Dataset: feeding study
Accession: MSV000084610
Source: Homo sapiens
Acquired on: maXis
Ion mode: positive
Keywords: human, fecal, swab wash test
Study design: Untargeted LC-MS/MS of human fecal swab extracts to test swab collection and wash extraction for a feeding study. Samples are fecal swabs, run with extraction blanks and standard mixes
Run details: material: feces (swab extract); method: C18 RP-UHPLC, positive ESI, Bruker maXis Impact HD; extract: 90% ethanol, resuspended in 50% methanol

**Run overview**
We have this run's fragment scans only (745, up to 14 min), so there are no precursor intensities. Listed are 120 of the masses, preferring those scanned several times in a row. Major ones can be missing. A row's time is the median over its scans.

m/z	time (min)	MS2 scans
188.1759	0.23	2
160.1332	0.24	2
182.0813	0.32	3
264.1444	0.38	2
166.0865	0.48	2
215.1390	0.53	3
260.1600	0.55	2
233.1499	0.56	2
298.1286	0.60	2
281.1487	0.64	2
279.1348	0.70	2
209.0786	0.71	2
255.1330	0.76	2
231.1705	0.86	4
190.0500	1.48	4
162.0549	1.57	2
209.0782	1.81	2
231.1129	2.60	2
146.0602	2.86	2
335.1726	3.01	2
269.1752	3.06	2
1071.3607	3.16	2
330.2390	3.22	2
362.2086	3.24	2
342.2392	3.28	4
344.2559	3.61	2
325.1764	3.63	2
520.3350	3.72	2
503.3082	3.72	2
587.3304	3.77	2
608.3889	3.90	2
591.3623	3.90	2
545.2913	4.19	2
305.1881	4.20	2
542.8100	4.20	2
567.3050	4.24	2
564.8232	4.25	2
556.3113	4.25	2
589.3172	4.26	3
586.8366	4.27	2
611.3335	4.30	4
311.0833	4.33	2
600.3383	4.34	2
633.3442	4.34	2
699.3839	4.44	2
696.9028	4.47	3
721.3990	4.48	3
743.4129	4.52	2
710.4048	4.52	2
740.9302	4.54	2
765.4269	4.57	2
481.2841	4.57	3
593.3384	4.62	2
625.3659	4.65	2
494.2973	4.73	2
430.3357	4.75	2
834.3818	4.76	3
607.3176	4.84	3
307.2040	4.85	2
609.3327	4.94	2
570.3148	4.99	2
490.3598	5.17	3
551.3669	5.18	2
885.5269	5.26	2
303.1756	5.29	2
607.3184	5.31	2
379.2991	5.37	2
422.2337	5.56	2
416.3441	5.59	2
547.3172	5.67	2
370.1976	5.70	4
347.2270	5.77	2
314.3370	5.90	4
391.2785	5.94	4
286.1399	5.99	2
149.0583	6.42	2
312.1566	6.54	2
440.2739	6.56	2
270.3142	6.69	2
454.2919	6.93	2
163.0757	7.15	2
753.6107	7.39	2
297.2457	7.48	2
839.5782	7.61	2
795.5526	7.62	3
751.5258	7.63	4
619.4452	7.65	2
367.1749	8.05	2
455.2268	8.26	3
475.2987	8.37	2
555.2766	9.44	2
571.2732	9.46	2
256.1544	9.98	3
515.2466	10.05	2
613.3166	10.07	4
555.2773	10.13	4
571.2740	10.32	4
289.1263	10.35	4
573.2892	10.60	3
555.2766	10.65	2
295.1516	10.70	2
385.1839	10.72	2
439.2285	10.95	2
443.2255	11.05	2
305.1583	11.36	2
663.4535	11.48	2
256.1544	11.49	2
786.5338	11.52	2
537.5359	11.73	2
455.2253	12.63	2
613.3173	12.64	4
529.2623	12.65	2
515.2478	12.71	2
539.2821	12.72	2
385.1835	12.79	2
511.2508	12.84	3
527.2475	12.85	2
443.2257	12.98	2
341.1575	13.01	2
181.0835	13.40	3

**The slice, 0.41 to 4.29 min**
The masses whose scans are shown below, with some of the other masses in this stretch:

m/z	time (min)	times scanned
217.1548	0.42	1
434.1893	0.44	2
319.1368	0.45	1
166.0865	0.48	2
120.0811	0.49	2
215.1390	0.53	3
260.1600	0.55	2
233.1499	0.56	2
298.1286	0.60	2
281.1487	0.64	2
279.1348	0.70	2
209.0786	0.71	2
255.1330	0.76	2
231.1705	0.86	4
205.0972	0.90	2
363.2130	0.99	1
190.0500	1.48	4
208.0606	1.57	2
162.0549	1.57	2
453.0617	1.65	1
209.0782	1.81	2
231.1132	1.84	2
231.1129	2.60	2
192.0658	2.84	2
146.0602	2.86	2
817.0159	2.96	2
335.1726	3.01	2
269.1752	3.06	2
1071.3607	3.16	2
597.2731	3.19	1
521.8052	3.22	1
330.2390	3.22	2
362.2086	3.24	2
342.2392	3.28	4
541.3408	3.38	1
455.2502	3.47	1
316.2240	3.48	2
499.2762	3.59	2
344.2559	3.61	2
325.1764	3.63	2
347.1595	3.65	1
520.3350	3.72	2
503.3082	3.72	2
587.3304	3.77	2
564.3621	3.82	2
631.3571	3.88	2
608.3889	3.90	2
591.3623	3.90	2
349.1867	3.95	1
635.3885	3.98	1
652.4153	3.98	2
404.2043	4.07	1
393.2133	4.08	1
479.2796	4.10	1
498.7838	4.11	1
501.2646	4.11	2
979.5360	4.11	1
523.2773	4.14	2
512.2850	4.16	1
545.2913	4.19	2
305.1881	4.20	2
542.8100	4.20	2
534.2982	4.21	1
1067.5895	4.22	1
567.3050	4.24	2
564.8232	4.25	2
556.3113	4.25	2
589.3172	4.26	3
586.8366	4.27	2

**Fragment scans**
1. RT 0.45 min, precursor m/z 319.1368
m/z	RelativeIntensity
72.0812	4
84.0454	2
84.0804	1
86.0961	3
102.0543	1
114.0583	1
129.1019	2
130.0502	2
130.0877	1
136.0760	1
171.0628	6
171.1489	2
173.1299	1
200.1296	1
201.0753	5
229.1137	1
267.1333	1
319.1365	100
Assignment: By mass alone: 130.0877 C6H12NO2+, 130.0502 C5H8NO3+, 102.0543 C4H8NO2+, 86.0961 C5H12N+, 84.0804 C5H10N+, 84.0454 C4H6NO+, 72.0812 C4H10N+.

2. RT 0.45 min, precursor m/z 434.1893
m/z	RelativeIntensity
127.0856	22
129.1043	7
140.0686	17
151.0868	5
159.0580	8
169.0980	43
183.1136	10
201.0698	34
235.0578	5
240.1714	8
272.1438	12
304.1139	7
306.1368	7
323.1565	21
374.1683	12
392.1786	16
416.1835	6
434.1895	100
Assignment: C17H32N5O4S2+; most likely C17H31N5O4S2 as [M+H]+. No structure assigned. This scan alone may not settle the call. Estimated probability 0.81.
Peak formulas, by exact mass: m/z 434.1895 precursor | m/z 392.1786 C15H30N5O3S2+ (loss of C2H2O) | m/z 374.1683 C15H28N5O2S2+ (loss of C2H4O2) | m/z 272.1438 C12H22N3O2S+ | m/z 240.1714 C12H22N3O2+ | m/z 183.1136 C9H15N2O2+ | m/z 169.0980 C8H13N2O2+ | m/z 151.0868 C8H11N2O+

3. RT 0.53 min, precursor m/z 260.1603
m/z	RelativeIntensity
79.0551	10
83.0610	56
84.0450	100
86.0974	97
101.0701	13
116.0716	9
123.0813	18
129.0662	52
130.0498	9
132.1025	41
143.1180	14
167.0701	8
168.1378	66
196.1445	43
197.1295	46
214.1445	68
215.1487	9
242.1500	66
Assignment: Tentatively Gln-Leu, CC(C)CC(NC(=O)C(N)CCC(N)=O)C(=O)O or a related isomer (C11H21N3O4, [M+H]+). Estimated probability 0.51.
Peak formulas, by exact mass: m/z 242.1500 C11H20N3O3+ (loss of H2O) | m/z 197.1295 C10H17N2O2+ (loss of CH5NO2) | m/z 196.1445 C10H18N3O+ (loss of CH2O2 + H2O) | m/z 168.1378 C10H18NO+ (loss of CH4N2O3) | m/z 167.0701 C9H11O3+ | m/z 143.1180 C7H15N2O+ | m/z 132.1025 C6H14NO2+ | m/z 130.0498 C5H8NO3+ | m/z 129.0662 C5H9N2O2+ | m/z 116.0716 C5H10NO2+ | m/z 86.0974 C5H12N+ | m/z 84.0450 C4H6NO+ | m/z 83.0610 C4H7N2+ | m/z 79.0551 C6H7+

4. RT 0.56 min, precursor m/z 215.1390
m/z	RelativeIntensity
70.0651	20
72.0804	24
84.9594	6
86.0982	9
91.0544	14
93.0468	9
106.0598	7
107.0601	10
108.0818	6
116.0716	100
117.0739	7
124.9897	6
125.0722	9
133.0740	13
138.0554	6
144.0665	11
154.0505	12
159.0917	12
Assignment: Tentatively Valylproline, CC(C)C(N)C(=O)N1CCCC1C(=O)O or a related isomer (C10H18N2O3, [M+H]+). Estimated probability 0.57.
Peak formulas, by exact mass: m/z 144.0665 C6H10NO3+ (loss of C4H9N) | m/z 138.0554 C7H8NO2+ | m/z 125.0722 C6H9N2O+ (loss of C4H10O2) | m/z 116.0716 C5H10NO2+ (loss of C5H9NO) | m/z 108.0818 C7H10N+ | m/z 107.0601 C6H7N2+ | m/z 91.0544 C7H7+ | m/z 72.0804 C4H10N+ | m/z 70.0651 C4H8N+
Candidates for C10H18N2O3 [M+H]+, with the chance of each: Valylproline, CC(C)C(N)C(=O)N1CCCC1C(=O)O 26% | something else 74%

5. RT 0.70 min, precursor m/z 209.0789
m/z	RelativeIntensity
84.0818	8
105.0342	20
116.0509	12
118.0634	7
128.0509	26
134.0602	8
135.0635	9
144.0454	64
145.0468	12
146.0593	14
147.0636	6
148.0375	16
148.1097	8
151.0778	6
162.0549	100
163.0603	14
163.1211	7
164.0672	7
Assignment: Unassigned.

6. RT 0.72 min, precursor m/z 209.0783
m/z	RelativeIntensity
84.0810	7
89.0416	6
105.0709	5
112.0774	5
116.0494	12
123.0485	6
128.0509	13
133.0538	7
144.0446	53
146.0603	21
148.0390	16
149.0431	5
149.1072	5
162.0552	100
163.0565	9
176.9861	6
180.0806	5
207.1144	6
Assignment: By mass alone: 116.0494 C8H6N+.

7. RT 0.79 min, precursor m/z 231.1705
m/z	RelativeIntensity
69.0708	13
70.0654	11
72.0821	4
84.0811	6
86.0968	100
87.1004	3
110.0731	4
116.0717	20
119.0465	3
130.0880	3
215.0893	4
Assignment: Tentatively H-Ile-Val-OH, CCC(C)C(N)C(=O)NC(C(=O)O)C(C)C or a related isomer (C11H22N2O3, [M+H]+). Estimated probability 0.58.
Peak formulas, by exact mass: m/z 116.0717 C5H10NO2+ | m/z 86.0968 C5H12N+ | m/z 84.0811 C5H10N+ | m/z 70.0654 C4H8N+ | m/z 69.0708 C5H9+
Candidates for C11H22N2O3 [M+H]+, with the chance of each: H-Ile-Val-OH, CCC(C)C(N)C(=O)NC(C(=O)O)C(C)C 11% | Leucylvaline, CC(C)CC(N)C(=O)NC(C(=O)O)C(C)C 9% | something else 80%

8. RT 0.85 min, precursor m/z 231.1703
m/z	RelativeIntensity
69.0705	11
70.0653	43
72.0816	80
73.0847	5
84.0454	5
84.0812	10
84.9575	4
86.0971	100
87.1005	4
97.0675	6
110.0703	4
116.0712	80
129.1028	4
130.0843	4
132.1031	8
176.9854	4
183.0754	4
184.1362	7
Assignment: Tentatively H-Ile-Val-OH, CCC(C)C(N)C(=O)NC(C(=O)O)C(C)C or a related isomer (C11H22N2O3, [M+H]+). Estimated probability 0.58.
Peak formulas, by exact mass: m/z 132.1031 C6H14NO2+ (loss of C5H9NO) | m/z 129.1028 C6H13N2O+ | m/z 116.0712 C5H10NO2+ | m/z 86.0971 C5H12N+ | m/z 84.0812 C5H10N+ | m/z 84.0454 C4H6NO+ | m/z 72.0816 C4H10N+ | m/z 70.0653 C4H8N+ | m/z 69.0705 C5H9+
Candidates for C11H22N2O3 [M+H]+, with the chance of each: H-Ile-Val-OH, CCC(C)C(N)C(=O)NC(C(=O)O)C(C)C 11% | Leucylvaline, CC(C)CC(N)C(=O)NC(C(=O)O)C(C)C 9% | something else 80%

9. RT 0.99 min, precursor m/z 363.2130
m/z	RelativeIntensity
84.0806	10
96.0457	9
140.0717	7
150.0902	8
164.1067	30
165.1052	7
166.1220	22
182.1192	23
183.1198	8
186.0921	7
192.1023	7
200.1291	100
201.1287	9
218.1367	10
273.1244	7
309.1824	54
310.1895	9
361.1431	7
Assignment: Best ion formula, uncertain: C16H31N2O7+. Estimated probability 0.70.
Peak formulas, by exact mass: m/z 309.1824 C16H25N2O4+ (loss of 3 H2O) | m/z 201.1287 C14H17O+ | m/z 200.1291 C10H18NO3+ | m/z 192.1023 C11H14NO2+ | m/z 186.0921 C12H12NO+ | m/z 182.1192 C10H16NO2+ | m/z 164.1067 C10H14NO+ | m/z 140.0717 C7H10NO2+ | m/z 96.0457 C5H6NO+ | m/z 84.0806 C5H10N+
Candidates for C16H30N2O7 [M+H]+, with the chance of each: CC(C)C(NC(=O)C(NCC1(O)OCCC(O)C1O)C(C)C)C(=O)O (in silico) 17% | something else 83%

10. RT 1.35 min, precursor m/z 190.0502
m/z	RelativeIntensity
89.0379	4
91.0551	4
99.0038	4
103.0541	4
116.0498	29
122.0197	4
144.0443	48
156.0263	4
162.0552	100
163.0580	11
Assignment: Likely Kynurenic acid, O=C(O)c1cc(=O)c2ccccc2[nH]1 (C10H7NO3, [M+H]+). Estimated probability 0.78. Class: Quinolines and derivatives.
Peak formulas, by exact mass: m/z 162.0552 C9H8NO2+ (loss of CO) | m/z 144.0443 C9H6NO+ (loss of CH2O2) | m/z 116.0498 C8H6N+ (loss of C2H2O3) | m/z 91.0551 C7H7+ (loss of C3HNO3)
Candidates for C10H7NO3 [M+H]+, with the chance of each: Kynurenic acid, O=C(O)c1cc(=O)c2ccccc2[nH]1 78% | 8-hydroxy-2-quinolinecarboxylic acid, O=C(O)c1ccc2cccc(O)c2n1 5% | something else 17%

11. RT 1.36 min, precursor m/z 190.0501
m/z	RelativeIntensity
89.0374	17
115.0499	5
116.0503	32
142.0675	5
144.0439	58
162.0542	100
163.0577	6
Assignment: Composition C10H8NO3+; not identified further. This scan alone may not settle the call.

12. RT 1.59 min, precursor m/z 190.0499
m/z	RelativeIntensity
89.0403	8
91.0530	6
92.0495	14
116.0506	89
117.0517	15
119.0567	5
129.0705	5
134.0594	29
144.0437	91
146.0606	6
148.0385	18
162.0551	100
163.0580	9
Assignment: Likely Kynurenic acid, O=C(O)c1cc(=O)c2ccccc2[nH]1 (C10H7NO3, [M+H]+). Estimated probability 0.74. Class: Quinolines and derivatives. This scan alone may not settle the call.
Peak formulas, by exact mass: m/z 162.0551 C9H8NO2+ (loss of CO) | m/z 146.0606 C9H8NO+ (loss of CO2) | m/z 116.0506 C8H6N+ (loss of C2H2O3) | m/z 92.0495 C6H6N+ (loss of C4H2O3)
Candidates for C10H7NO3 [M+H]+, with the chance of each: Kynurenic acid, O=C(O)c1cc(=O)c2ccccc2[nH]1 74% | 8-hydroxy-2-quinolinecarboxylic acid, O=C(O)c1ccc2cccc(O)c2n1 5% | something else 21%

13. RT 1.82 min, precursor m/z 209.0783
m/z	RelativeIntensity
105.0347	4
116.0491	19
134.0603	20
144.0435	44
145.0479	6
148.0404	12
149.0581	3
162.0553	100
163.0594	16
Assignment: No annotation.

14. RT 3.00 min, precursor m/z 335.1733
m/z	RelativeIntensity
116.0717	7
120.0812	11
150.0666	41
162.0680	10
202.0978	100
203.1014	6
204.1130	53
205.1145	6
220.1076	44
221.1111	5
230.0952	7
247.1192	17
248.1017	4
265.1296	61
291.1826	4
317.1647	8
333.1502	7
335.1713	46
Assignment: By mass alone: 120.0812 C8H10N+, 116.0717 C5H10NO2+.

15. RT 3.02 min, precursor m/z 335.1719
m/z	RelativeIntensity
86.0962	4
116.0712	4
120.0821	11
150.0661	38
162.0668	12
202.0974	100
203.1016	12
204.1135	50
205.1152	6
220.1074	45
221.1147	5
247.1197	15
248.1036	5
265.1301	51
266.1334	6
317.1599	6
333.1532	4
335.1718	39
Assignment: Candidate ion formulas, none certain: C16H23N4O4+ 0.54. The first would be C16H22N4O4 as [M+H]+. Under C16H23N4O4+: assigned ions: 317.1599 C16H21N4O3+, 265.1301 C12H17N4O3+, 248.1036 C12H14N3O3+, 247.1197 C12H15N4O2+, 220.1074 C11H14N3O2+, 204.1135 C11H14N3O+, 202.0974 C11H12N3O+, 162.0668 C8H8N3O+, 150.0661 C7H8N3O+, 120.0821 C8H10N+, 116.0712 C5H10NO2+, 86.0962 C5H12N+.

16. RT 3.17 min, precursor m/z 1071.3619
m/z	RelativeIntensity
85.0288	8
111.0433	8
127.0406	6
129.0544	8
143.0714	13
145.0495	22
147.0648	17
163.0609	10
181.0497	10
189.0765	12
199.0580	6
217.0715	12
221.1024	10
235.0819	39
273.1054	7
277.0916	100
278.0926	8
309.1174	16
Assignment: By mass alone: 143.0714 C7H11O3+, 85.0288 C4H5O2+.

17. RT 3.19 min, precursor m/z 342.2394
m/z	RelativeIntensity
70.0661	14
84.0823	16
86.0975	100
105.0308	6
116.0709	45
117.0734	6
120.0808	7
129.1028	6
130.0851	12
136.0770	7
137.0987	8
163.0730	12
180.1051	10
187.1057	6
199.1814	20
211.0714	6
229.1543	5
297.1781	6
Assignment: Tentatively Leu-Ile-Pro, CCC(C)C(NC(=O)C(N)CC(C)C)C(=O)N1CCCC1C(=O)O or a related isomer (C17H31N3O4, [M+H]+). Estimated probability 0.50.
Peak formulas, by exact mass: m/z 229.1543 C11H21N2O3+ | m/z 199.1814 C11H23N2O+ | m/z 163.0730 C5H11N2O4+ | m/z 136.0770 C8H10NO+ | m/z 129.1028 C6H13N2O+ | m/z 120.0808 C8H10N+ | m/z 116.0709 C5H10NO2+ | m/z 105.0308 C2H5N2O3+ | m/z 86.0975 C5H12N+ | m/z 70.0661 C4H8N+

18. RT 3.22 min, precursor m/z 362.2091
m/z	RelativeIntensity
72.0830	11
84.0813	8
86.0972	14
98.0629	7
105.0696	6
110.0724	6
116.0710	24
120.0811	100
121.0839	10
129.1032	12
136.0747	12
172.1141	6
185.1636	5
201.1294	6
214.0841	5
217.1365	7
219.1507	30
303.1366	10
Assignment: Best ion formula, uncertain: C19H28N3O4+. Estimated probability 0.52.
Peak formulas, by exact mass: m/z 303.1366 C16H19N2O4+ (loss of C3H9N) | m/z 219.1507 C13H19N2O+ | m/z 214.0841 C8H12N3O4+ | m/z 201.1294 C14H17O+ | m/z 129.1032 C6H13N2O+ | m/z 120.0811 C8H10N+ | m/z 116.0710 C5H10NO2+ | m/z 110.0724 C5H8N3+ | m/z 105.0696 C8H9+ | m/z 86.0972 C5H12N+ | m/z 84.0813 C5H10N+
Candidates for C19H27N3O4 [M+H]+, with the chance of each: Val-Phe-Pro, CC(C)C(N)C(=O)NC(Cc1ccccc1)C(=O)N1CCCC1C(=O)O 9% | Phe-Val-Pro, CC(C)C(NC(=O)C(N)Cc1ccccc1)C(=O)N1CCCC1C(=O)O 6% | something else 85%

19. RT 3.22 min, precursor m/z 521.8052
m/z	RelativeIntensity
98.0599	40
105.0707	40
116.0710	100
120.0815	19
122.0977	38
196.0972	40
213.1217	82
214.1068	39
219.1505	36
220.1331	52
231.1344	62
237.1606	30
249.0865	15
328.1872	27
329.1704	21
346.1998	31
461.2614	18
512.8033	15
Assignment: By mass alone: 122.0977 C8H12N+, 120.0815 C8H10N+, 116.0710 C5H10NO2+, 105.0707 C8H9+.

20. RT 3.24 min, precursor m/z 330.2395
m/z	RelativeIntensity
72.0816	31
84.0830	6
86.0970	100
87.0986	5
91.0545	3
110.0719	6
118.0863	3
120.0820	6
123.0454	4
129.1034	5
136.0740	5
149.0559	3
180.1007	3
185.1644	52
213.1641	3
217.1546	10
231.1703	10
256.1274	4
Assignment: C16H32N3O4+; most likely C16H31N3O4 as [M+H]+. No structure assigned. Estimated probability 0.96.
Peak formulas, by exact mass: m/z 231.1703 C11H23N2O3+ (loss of C5H9NO) | m/z 217.1546 C10H21N2O3+ | m/z 185.1644 C10H21N2O+ | m/z 129.1034 C6H13N2O+ | m/z 120.0820 C8H10N+ | m/z 110.0719 C5H8N3+ | m/z 86.0970 C5H12N+ | m/z 72.0816 C4H10N+
Candidates for C16H31N3O4 [M+H]+, with the chance of each: Leu-Val-Val, CC(C)CC(N)C(=O)NC(C(=O)NC(C(=O)O)C(C)C)C(C)C 11% | Ile-Val-Val, CCC(C)C(N)C(=O)NC(C(=O)NC(C(=O)O)C(C)C)C(C)C 5% | Val-Ile-Val, CCC(C)C(NC(=O)C(N)C(C)C)C(=O)NC(C(=O)O)C(C)C 5% | Val-Leu-Val, CC(C)CC(NC(=O)C(N)C(C)C)C(=O)NC(C(=O)O)C(C)C 3% | something else 76%

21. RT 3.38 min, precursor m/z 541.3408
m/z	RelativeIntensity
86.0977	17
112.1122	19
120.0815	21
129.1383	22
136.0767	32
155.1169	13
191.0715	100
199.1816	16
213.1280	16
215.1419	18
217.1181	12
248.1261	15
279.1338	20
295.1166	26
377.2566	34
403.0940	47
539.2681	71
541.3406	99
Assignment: By mass alone: 136.0767 C8H10NO+, 129.1383 C7H17N2+, 120.0815 C8H10N+, 112.1122 C7H14N+, 86.0977 C5H12N+.

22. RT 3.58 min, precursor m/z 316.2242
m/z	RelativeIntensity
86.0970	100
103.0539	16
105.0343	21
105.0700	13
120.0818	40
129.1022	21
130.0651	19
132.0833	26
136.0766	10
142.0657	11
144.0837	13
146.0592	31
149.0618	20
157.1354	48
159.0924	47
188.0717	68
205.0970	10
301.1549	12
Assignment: Best ion formula, uncertain: C15H30N3O4+. Estimated probability 0.71.
Peak formulas, by exact mass: m/z 159.0924 C10H11N2+ | m/z 142.0657 C10H8N+ | m/z 136.0766 C8H10NO+ | m/z 130.0651 C9H8N+ | m/z 129.1022 C6H13N2O+ | m/z 120.0818 C8H10N+ | m/z 105.0700 C8H9+ | m/z 105.0343 C7H5O+ | m/z 103.0539 C8H7+ | m/z 86.0970 C5H12N+

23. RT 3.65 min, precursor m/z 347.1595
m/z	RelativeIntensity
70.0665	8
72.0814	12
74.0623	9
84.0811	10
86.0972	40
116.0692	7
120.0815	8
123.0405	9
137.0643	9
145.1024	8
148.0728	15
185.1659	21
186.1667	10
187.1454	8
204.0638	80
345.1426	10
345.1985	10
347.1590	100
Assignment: By mass alone: 145.1024 C11H13+, 120.0815 C8H10N+, 86.0972 C5H12N+, 84.0811 C5H10N+, 72.0814 C4H10N+, 70.0665 C4H8N+.

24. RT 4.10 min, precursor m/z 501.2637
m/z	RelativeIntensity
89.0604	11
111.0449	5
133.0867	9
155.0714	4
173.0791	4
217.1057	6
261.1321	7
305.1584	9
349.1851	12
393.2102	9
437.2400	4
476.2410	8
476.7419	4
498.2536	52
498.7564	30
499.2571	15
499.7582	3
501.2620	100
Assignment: By mass alone: 155.0714 C8H11O3+, 111.0449 C6H7O2+, 89.0604 C4H9O2+.

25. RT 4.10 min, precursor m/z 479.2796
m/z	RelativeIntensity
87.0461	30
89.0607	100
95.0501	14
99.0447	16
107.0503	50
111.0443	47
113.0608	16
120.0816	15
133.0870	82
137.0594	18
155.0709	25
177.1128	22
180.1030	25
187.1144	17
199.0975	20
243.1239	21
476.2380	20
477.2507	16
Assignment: By mass alone: 133.0870 C6H13O3+, 120.0816 C8H10N+, 113.0608 C6H9O2+, 107.0503 C7H7O+, 95.0501 C6H7O+, 89.0607 C4H9O2+.

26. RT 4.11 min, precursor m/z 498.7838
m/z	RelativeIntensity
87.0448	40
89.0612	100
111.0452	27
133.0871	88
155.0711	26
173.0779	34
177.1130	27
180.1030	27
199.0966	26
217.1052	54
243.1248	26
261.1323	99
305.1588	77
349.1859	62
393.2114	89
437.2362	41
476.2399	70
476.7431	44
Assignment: By mass alone: 133.0871 C6H13O3+, 111.0452 C6H7O2+, 89.0612 C4H9O2+, 87.0448 C4H7O2+.

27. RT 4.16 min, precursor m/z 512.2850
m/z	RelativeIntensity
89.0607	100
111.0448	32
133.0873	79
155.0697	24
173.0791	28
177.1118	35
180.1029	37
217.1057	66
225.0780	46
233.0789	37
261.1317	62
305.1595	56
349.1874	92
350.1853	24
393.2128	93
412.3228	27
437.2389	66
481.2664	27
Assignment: By mass alone: 133.0873 C6H13O3+, 89.0607 C4H9O2+.

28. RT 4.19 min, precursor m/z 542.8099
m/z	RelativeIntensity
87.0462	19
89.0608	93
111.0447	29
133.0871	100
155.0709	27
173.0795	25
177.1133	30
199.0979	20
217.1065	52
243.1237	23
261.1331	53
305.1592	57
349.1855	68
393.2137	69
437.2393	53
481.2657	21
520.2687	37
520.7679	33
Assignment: By mass alone: 133.0871 C6H13O3+, 89.0608 C4H9O2+.

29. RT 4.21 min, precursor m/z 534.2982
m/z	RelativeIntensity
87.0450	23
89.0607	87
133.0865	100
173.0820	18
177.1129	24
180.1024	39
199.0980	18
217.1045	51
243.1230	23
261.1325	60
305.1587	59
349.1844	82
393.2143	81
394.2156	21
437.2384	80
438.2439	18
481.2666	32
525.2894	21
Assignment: By mass alone: 89.0607 C4H9O2+, 87.0450 C4H7O2+.

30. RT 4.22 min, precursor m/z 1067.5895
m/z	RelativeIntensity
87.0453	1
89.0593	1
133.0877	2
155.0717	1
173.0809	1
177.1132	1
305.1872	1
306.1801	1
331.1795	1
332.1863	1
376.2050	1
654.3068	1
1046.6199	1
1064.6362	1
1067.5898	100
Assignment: By mass alone: 155.0717 C8H11O3+, 89.0593 C4H9O2+, 87.0453 C4H7O2+.

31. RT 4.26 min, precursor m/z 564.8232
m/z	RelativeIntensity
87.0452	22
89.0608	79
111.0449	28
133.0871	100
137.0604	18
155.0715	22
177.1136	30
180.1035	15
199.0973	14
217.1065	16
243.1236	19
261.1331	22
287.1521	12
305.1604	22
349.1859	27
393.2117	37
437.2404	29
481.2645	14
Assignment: By mass alone: 155.0715 C8H11O3+, 133.0871 C6H13O3+, 111.0449 C6H7O2+, 89.0608 C4H9O2+, 87.0452 C4H7O2+.

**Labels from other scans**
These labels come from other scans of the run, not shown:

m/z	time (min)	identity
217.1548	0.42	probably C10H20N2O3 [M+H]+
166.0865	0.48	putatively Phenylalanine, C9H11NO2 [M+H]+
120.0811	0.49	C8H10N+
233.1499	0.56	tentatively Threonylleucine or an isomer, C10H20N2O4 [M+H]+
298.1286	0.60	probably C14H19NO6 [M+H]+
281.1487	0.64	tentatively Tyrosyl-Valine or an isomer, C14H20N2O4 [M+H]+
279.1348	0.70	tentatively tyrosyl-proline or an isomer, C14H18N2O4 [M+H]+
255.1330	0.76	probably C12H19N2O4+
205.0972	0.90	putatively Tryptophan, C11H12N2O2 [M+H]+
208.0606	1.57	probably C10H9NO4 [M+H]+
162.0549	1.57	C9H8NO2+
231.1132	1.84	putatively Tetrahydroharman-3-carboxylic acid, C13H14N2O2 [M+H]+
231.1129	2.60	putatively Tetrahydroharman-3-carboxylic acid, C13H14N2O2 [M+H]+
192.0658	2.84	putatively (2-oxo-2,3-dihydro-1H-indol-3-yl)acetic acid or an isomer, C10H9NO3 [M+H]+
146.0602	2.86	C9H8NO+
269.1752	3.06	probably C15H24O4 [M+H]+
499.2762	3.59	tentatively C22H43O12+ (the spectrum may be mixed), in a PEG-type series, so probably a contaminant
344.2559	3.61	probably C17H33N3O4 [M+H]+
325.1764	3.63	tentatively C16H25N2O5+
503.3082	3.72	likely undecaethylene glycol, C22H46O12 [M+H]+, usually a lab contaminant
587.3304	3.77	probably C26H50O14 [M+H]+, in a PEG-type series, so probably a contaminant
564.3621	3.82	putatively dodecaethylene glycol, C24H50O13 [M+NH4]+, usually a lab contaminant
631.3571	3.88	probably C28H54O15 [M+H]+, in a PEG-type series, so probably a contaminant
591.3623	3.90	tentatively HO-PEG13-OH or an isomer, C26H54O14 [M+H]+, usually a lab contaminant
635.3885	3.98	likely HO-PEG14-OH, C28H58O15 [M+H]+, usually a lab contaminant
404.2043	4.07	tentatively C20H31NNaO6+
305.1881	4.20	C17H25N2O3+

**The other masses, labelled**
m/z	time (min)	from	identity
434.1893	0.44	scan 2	probably C17H31N5O4S2 [M+H]+
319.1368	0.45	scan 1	unknown
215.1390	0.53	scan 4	tentatively Valylproline or an isomer, C10H18N2O3 [M+H]+
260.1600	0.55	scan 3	tentatively Gln-Leu or an isomer, C11H21N3O4 [M+H]+
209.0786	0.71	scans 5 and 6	unknown
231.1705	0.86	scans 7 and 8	tentatively H-Ile-Val-OH or an isomer, C11H22N2O3 [M+H]+
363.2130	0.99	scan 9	tentatively C16H31N2O7+
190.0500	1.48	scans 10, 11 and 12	likely Kynurenic acid, C10H7NO3 [M+H]+
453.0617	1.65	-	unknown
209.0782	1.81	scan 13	unknown
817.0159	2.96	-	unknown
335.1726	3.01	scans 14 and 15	unknown
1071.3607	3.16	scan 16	unknown
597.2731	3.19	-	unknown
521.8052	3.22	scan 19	unknown
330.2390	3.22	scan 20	probably C16H31N3O4 [M+H]+
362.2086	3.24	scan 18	tentatively C19H28N3O4+
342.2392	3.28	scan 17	tentatively Leu-Ile-Pro or an isomer, C17H31N3O4 [M+H]+
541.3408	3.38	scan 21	unknown
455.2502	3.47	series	probably a PEG-type polymer or detergent, in a series 44.026 Da apart in neutral mass
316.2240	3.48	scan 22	tentatively C15H30N3O4+
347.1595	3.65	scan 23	unknown
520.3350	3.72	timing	probably [M+NH4]+ of the molecule that gives 503.3082 (likely undecaethylene glycol), usually a lab contaminant
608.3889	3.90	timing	probably [M+NH4]+ of the molecule that gives 591.3623 (tentatively HO-PEG13-OH or an isomer), usually a lab contaminant
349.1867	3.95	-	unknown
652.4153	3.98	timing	probably [M+NH4]+ of the molecule that gives 635.3885 (likely HO-PEG14-OH), usually a lab contaminant
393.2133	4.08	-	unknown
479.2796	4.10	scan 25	unknown
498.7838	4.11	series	probably a PEG-type polymer or detergent, in a series 44.026 Da apart in neutral mass
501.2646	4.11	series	probably a PEG-type polymer or detergent, in a series 44.026 Da apart in neutral mass
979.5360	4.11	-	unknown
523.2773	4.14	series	probably a PEG-type polymer or detergent, in a series 44.026 Da apart in neutral mass
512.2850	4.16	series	probably a PEG-type polymer or detergent, in a series 44.026 Da apart in neutral mass
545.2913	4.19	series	probably a PEG-type polymer or detergent, in a series 44.026 Da apart in neutral mass
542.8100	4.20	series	probably a PEG-type polymer or detergent, in a series 44.026 Da apart in neutral mass
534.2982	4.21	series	probably a PEG-type polymer or detergent, in a series 44.026 Da apart in neutral mass
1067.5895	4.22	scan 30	unknown
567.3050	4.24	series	probably a PEG-type polymer or detergent, in a series 44.026 Da apart in neutral mass
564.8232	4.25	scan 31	unknown
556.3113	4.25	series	probably a PEG-type polymer or detergent, in a series 44.026 Da apart in neutral mass
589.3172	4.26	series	probably a PEG-type polymer or detergent, in a series 44.026 Da apart in neutral mass
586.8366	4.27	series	probably a PEG-type polymer or detergent, in a series 44.026 Da apart in neutral mass

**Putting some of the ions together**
- At 3.72 min, 2 masses probably come from one molecule, likely undecaethylene glycol (C22H46O12), usually a lab contaminant: 503.3082 [M+H]+ and 520.3350 [M+NH4]+.
- At 3.90 min, 2 masses probably come from one molecule, tentatively HO-PEG13-OH or an isomer (C26H54O14), usually a lab contaminant: 591.3623 [M+H]+ and 608.3889 [M+NH4]+.
- At 3.98 min, 2 masses probably come from one molecule, likely HO-PEG14-OH (C28H58O15), usually a lab contaminant: 635.3885 [M+H]+ and 652.4153 [M+NH4]+.